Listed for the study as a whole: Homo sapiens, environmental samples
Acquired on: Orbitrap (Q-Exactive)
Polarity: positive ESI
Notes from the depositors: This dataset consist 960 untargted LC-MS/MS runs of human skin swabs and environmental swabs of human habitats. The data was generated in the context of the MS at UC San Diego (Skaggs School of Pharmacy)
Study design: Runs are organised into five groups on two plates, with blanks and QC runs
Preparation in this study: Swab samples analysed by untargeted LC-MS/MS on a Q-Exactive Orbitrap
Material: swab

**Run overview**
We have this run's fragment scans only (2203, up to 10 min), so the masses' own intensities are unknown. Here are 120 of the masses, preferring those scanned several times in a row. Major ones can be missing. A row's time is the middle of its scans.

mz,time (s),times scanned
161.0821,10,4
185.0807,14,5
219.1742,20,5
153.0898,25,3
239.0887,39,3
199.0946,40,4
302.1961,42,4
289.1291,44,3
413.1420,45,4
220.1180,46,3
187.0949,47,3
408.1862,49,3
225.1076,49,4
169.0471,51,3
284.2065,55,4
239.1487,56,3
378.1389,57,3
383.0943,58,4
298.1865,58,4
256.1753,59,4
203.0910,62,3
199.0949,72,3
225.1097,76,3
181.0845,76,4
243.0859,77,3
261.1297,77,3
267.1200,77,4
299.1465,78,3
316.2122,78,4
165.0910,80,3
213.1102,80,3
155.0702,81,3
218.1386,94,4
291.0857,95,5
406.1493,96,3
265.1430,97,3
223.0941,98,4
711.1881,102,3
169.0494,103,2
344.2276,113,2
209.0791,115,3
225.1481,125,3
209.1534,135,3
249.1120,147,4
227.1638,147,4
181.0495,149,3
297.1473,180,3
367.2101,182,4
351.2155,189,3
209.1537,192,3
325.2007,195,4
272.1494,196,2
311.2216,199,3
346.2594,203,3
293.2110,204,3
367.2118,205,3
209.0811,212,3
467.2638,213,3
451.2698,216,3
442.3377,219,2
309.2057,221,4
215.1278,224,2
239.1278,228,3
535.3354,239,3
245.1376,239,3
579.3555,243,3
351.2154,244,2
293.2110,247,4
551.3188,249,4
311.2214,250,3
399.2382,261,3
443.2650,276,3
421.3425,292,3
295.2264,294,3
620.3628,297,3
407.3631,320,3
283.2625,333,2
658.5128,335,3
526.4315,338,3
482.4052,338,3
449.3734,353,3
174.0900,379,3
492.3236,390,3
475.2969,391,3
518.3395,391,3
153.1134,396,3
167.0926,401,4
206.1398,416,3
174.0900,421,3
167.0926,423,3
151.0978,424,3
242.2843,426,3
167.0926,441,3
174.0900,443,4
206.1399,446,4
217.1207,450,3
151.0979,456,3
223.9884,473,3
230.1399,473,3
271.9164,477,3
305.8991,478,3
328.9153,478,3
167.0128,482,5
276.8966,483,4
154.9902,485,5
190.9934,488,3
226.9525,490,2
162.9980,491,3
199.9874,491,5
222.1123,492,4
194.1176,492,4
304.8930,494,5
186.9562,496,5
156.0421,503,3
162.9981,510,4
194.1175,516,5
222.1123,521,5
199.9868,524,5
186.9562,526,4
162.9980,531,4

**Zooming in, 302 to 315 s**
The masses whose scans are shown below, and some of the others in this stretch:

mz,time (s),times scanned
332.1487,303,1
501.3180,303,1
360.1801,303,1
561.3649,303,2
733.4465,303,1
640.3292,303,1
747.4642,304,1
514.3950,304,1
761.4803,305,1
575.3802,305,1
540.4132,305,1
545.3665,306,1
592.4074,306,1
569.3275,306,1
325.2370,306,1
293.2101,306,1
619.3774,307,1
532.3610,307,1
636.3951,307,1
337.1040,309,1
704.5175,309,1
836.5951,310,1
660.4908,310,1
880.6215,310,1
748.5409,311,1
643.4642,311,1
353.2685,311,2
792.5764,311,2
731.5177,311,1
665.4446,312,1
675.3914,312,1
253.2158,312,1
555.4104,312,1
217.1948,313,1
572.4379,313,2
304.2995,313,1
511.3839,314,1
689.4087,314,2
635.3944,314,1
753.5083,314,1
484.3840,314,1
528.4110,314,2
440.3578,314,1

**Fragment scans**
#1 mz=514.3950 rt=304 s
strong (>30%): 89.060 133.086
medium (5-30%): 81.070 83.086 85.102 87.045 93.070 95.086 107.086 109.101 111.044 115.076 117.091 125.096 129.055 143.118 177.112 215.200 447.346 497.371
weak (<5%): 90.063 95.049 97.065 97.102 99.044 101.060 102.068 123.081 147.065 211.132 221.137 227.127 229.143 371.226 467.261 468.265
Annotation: [M+NH4]+ of C25H52O9; best candidate, uncertain: CCCCCCCCCOCCOCCOCCOCCOCCOCCOCCOCCO. Estimated probability 0.54. Likely class: Organooxygen compounds. This scan alone may not settle the call.
Possible structures for C25H52O9 [M+NH4]+ (probability):
- CCCCCCCCCOCCOCCOCCOCCOCCOCCOCCOCCO, p=0.54
- not listed, p=0.46

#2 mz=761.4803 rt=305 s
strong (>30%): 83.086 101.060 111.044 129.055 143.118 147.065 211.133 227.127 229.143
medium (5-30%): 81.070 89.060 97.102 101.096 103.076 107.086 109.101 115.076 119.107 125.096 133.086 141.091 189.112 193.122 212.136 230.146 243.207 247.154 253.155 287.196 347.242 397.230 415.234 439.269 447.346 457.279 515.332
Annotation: Tentative composition C38H69N2O13+. Another ion of the same compound would help confirm this. Estimated probability 0.63.

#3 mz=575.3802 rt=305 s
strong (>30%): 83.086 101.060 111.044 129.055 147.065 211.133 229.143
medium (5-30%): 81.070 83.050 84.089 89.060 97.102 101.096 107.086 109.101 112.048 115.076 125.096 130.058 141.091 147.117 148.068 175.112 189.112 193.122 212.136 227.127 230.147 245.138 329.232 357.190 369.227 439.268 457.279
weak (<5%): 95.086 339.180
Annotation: By mass alone: 141.091 C8H13O2+, 129.055 C6H9O3+, 111.044 C6H7O2+, 101.060 C5H9O2+, 83.086 C6H11+. Tentative formulas, best first: C30H55O10+ 0.28; C31H51N4O6+ 0.14. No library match.

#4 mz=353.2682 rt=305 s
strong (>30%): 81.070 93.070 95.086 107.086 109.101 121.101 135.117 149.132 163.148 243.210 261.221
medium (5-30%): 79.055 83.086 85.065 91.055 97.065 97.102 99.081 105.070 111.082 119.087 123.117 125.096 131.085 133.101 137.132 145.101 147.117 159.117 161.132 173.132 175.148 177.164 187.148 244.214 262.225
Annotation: Peaks explained: 261.221 C18H29O+, 121.101 C9H13+, 95.086 C7H11+, 81.070 C6H9+. Tentatively the lipid MG 18:3 (C21H36O4, [M+H]+). Estimated probability 0.56.

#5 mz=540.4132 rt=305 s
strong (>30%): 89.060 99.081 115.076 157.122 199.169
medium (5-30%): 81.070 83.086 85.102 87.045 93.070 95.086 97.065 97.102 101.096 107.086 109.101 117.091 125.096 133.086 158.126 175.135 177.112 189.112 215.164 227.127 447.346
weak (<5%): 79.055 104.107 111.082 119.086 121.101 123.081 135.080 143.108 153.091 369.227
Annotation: By mass alone: 157.122 C9H17O2+, 117.091 C6H13O2+, 115.076 C6H11O2+, 99.081 C6H11O+, 89.060 C4H9O2+. Formula: undetermined. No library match.

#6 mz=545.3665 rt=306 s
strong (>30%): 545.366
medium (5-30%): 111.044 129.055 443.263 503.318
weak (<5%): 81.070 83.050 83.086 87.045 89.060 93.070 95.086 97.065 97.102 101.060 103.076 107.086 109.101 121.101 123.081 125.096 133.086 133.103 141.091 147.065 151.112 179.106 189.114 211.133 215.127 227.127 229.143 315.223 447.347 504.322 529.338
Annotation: Tentative composition C27H54NaO9+. Another ion of the same compound would help confirm this. Estimated probability 0.74.

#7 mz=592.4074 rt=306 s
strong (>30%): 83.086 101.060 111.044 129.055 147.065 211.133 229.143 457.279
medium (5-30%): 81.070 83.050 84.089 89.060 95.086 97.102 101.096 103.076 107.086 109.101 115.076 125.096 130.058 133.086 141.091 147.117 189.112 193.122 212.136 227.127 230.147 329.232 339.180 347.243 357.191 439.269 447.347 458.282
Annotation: By mass alone: 141.091 C8H13O2+, 129.055 C6H9O3+, 111.044 C6H7O2+, 101.060 C5H9O2+, 83.086 C6H11+. Tentative formulas, best first: C30H58NO10+ 0.13. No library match.

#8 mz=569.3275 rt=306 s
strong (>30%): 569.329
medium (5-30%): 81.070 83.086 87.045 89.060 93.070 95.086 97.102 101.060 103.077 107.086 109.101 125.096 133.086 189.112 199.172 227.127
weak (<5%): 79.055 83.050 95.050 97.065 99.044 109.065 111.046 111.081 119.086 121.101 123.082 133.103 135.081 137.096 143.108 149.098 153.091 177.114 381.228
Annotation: Tentative composition C28H50NaO10+. This spectrum alone may not be enough to confirm it. Estimated probability 0.57.

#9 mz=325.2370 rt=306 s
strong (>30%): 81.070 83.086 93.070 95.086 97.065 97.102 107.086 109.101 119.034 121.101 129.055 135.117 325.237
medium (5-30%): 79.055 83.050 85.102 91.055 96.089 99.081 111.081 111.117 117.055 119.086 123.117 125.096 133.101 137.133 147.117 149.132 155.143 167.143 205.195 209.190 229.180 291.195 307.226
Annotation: Mass differences fit H2O to 307.226. Peaks explained: 129.055 C6H9O3+, 119.034 C4H7O4+, 95.086 C7H11+, 81.070 C6H9+. Tentatively the lipid MG 16:3 (C19H32O4, [M+H]+). Estimated probability 0.51.

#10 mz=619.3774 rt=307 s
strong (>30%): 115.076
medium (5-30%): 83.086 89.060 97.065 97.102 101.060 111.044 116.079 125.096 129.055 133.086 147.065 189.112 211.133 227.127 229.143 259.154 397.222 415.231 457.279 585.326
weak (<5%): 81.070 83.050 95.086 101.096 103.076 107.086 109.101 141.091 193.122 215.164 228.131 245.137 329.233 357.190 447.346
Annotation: By mass alone: 129.055 C6H9O3+, 115.076 C6H11O2+, 111.044 C6H7O2+, 101.060 C5H9O2+, 83.086 C6H11+. Formula: undetermined. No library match.

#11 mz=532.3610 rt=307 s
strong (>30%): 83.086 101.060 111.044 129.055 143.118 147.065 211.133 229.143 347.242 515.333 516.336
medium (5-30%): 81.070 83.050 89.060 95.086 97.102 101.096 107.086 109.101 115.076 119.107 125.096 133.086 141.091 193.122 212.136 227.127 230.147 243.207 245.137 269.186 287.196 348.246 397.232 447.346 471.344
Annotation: By mass alone: 143.118 C7H15N2O+, 129.055 C6H9O3+, 111.044 C6H7O2+, 101.060 C5H9O2+, 83.086 C6H11+. Tentative formulas, best first: C24H47FN7O5+ 0.38; C26H50N3O8+ 0.11. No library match.

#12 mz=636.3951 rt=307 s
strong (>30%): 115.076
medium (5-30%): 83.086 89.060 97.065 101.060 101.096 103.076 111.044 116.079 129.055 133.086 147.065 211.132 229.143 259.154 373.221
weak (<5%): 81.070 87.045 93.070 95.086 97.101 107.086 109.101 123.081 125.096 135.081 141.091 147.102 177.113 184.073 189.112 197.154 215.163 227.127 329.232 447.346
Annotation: Tentative composition C31H58NO12+. Another ion of the same compound would help confirm this. Estimated probability 0.62.

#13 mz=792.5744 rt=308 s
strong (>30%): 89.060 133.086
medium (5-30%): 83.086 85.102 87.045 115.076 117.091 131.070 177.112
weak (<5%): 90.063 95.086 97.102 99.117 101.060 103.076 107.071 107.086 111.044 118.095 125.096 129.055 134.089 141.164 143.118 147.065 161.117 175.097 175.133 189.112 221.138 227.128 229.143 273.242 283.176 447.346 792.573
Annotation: By mass alone: 117.091 C6H13O2+, 115.076 C6H11O2+, 89.060 C4H9O2+, 87.045 C4H7O2+, 85.102 C6H13+. Formula: undetermined. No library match.

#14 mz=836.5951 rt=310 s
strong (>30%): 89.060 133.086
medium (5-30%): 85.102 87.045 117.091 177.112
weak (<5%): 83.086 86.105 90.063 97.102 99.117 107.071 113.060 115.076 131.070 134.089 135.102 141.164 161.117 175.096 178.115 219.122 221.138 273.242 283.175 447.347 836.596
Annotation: Fragments: 177.112 C8H17O4+, 89.060 C4H9O2+, 87.045 C4H7O2+, 85.102 C6H13+. Ion C40H86NO16+, likely [M+NH4]+ of C40H82O16; structure open. Estimated probability 0.99.
Possible structures for C40H82O16 [M+NH4]+ (probability):
- CCCCCCCCCCOCCOCCOCCOCCOCCOCCOCCOCCOCCOCCOCCOCCOCCOCCOCCO, p=0.43
- not listed, p=0.57

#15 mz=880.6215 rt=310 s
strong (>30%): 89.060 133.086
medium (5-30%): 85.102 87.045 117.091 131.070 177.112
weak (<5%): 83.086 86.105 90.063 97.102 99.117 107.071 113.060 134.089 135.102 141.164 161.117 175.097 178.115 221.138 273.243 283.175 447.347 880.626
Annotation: Assigned ions: 177.112 C8H17O4+, 89.060 C4H9O2+, 87.045 C4H7O2+, 85.102 C6H13+. Ion C42H90NO17+, likely [M+NH4]+ of C42H86O17; structure open. Estimated probability 0.95. Likely class: Organooxygen compounds.

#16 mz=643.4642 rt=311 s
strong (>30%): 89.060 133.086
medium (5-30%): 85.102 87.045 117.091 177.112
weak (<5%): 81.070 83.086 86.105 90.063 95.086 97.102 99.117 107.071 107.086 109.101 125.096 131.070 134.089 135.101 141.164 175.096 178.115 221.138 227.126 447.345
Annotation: Fragments: 89.060 C4H9O2+, 85.102 C6H13+. The ion is C32H67O12+. Estimated probability 0.98. Likely class: Organooxygen compounds.

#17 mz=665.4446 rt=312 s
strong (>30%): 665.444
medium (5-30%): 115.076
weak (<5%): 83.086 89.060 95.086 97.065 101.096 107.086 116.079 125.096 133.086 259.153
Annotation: Tentatively CCCCCCCCCCOCCOCCOCCOCCOCCOCCOCCOCCOCCOCCOCCO or a related isomer (C32H66O12, [M+Na]+). Estimated probability 0.50. Likely class: Organooxygen compounds. Another ion of the same compound would help confirm this.

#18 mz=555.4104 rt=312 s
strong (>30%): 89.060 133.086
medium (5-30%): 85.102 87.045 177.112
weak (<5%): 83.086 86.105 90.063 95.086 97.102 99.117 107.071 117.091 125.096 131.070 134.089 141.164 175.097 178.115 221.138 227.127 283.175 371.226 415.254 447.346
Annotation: The ion is C28H59O10+. Estimated probability 1.00.

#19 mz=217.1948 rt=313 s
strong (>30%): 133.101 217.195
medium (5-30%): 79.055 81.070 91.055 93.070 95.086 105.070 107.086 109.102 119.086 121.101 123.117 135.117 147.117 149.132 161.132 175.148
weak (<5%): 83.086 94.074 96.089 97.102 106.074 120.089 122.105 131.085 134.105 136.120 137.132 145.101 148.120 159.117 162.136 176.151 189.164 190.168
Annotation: Peaks explained: 161.132 C12H17+, 147.117 C11H15+, 135.117 C10H15+, 119.086 C9H11+. The ion is C16H25+. Estimated probability 1.00.

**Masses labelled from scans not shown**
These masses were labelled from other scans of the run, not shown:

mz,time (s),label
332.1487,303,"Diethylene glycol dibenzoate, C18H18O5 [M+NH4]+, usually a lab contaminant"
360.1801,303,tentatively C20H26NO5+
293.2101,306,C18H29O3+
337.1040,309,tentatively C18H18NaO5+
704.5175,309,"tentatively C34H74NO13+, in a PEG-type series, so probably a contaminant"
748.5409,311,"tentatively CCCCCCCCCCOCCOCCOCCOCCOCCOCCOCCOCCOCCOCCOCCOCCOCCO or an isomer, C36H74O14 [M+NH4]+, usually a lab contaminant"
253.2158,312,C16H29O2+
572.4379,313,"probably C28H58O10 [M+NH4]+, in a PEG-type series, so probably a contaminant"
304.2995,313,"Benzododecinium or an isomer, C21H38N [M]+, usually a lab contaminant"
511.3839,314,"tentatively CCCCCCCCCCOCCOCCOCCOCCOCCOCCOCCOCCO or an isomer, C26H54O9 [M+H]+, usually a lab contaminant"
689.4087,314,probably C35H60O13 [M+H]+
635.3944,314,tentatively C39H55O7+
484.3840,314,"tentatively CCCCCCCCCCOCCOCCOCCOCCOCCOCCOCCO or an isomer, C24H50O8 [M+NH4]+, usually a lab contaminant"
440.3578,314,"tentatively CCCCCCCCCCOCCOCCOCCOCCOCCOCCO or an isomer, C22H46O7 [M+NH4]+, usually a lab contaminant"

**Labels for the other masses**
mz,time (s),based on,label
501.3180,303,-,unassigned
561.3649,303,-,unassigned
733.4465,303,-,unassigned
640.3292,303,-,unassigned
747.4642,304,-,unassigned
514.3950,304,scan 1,"tentatively CCCCCCCCCOCCOCCOCCOCCOCCOCCOCCOCCO, C25H52O9 [M+NH4]+, usually a lab contaminant"
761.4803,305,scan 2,tentatively C38H69N2O13+
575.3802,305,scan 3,unassigned
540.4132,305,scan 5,unassigned
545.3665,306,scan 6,tentatively C27H54NaO9+
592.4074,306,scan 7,unassigned
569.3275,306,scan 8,tentatively C28H50NaO10+
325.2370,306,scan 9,"tentatively MG 16:3, C19H32O4 [M+H]+"
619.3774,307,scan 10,unassigned
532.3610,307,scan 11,unassigned
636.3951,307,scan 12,tentatively C31H58NO12+
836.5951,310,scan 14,probably C40H82O16 [M+NH4]+
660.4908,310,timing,"probably [M+NH4]+ of the molecule that gives 665.4446 (tentatively CCCCCCCCCCOCCOCCOCCOCCOCCOCCOCCOCCOCCOCCOCCO or an isomer), usually a lab contaminant"
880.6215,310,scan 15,probably C42H86O17 [M+NH4]+
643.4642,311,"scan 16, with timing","probably [M+H]+ of the molecule that gives 665.4446 (tentatively CCCCCCCCCCOCCOCCOCCOCCOCCOCCOCCOCCOCCOCCOCCO or an isomer), usually a lab contaminant"
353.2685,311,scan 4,"tentatively MG 18:3, C21H36O4 [M+H]+, though it lies in a PEG-type series"
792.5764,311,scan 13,unassigned
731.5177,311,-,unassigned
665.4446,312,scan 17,"tentatively CCCCCCCCCCOCCOCCOCCOCCOCCOCCOCCOCCOCCOCCOCCO or an isomer, C32H66O12 [M+Na]+, usually a lab contaminant"
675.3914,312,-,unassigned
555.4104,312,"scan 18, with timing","probably [M+H]+ of the molecule that gives 572.4379 (C28H58O10), in a PEG-type series, so probably a contaminant"
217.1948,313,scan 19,C16H25+
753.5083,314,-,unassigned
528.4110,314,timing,"probably [M+NH4]+ of the molecule that gives 511.3839 (tentatively CCCCCCCCCCOCCOCCOCCOCCOCCOCCOCCOCCO or an isomer), usually a lab contaminant"

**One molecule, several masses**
- At 312 s, 3 masses probably come from one molecule, tentatively CCCCCCCCCCOCCOCCOCCOCCOCCOCCOCCOCCOCCOCCOCCO or an isomer (C32H66O12), usually a lab contaminant: 665.4446 [M+Na]+, 643.4642 [M+H]+ and 660.4908 [M+NH4]+.
- At 313 s, 2 masses probably come from one molecule, C28H58O10, in a PEG-type series, so probably a contaminant: 572.4379 [M+NH4]+ and 555.4104 [M+H]+.
- At 314 s, 2 masses probably come from one molecule, tentatively CCCCCCCCCCOCCOCCOCCOCCOCCOCCOCCOCCO or an isomer (C26H54O9), usually a lab contaminant: 511.3839 [M+H]+ and 528.4110 [M+NH4]+.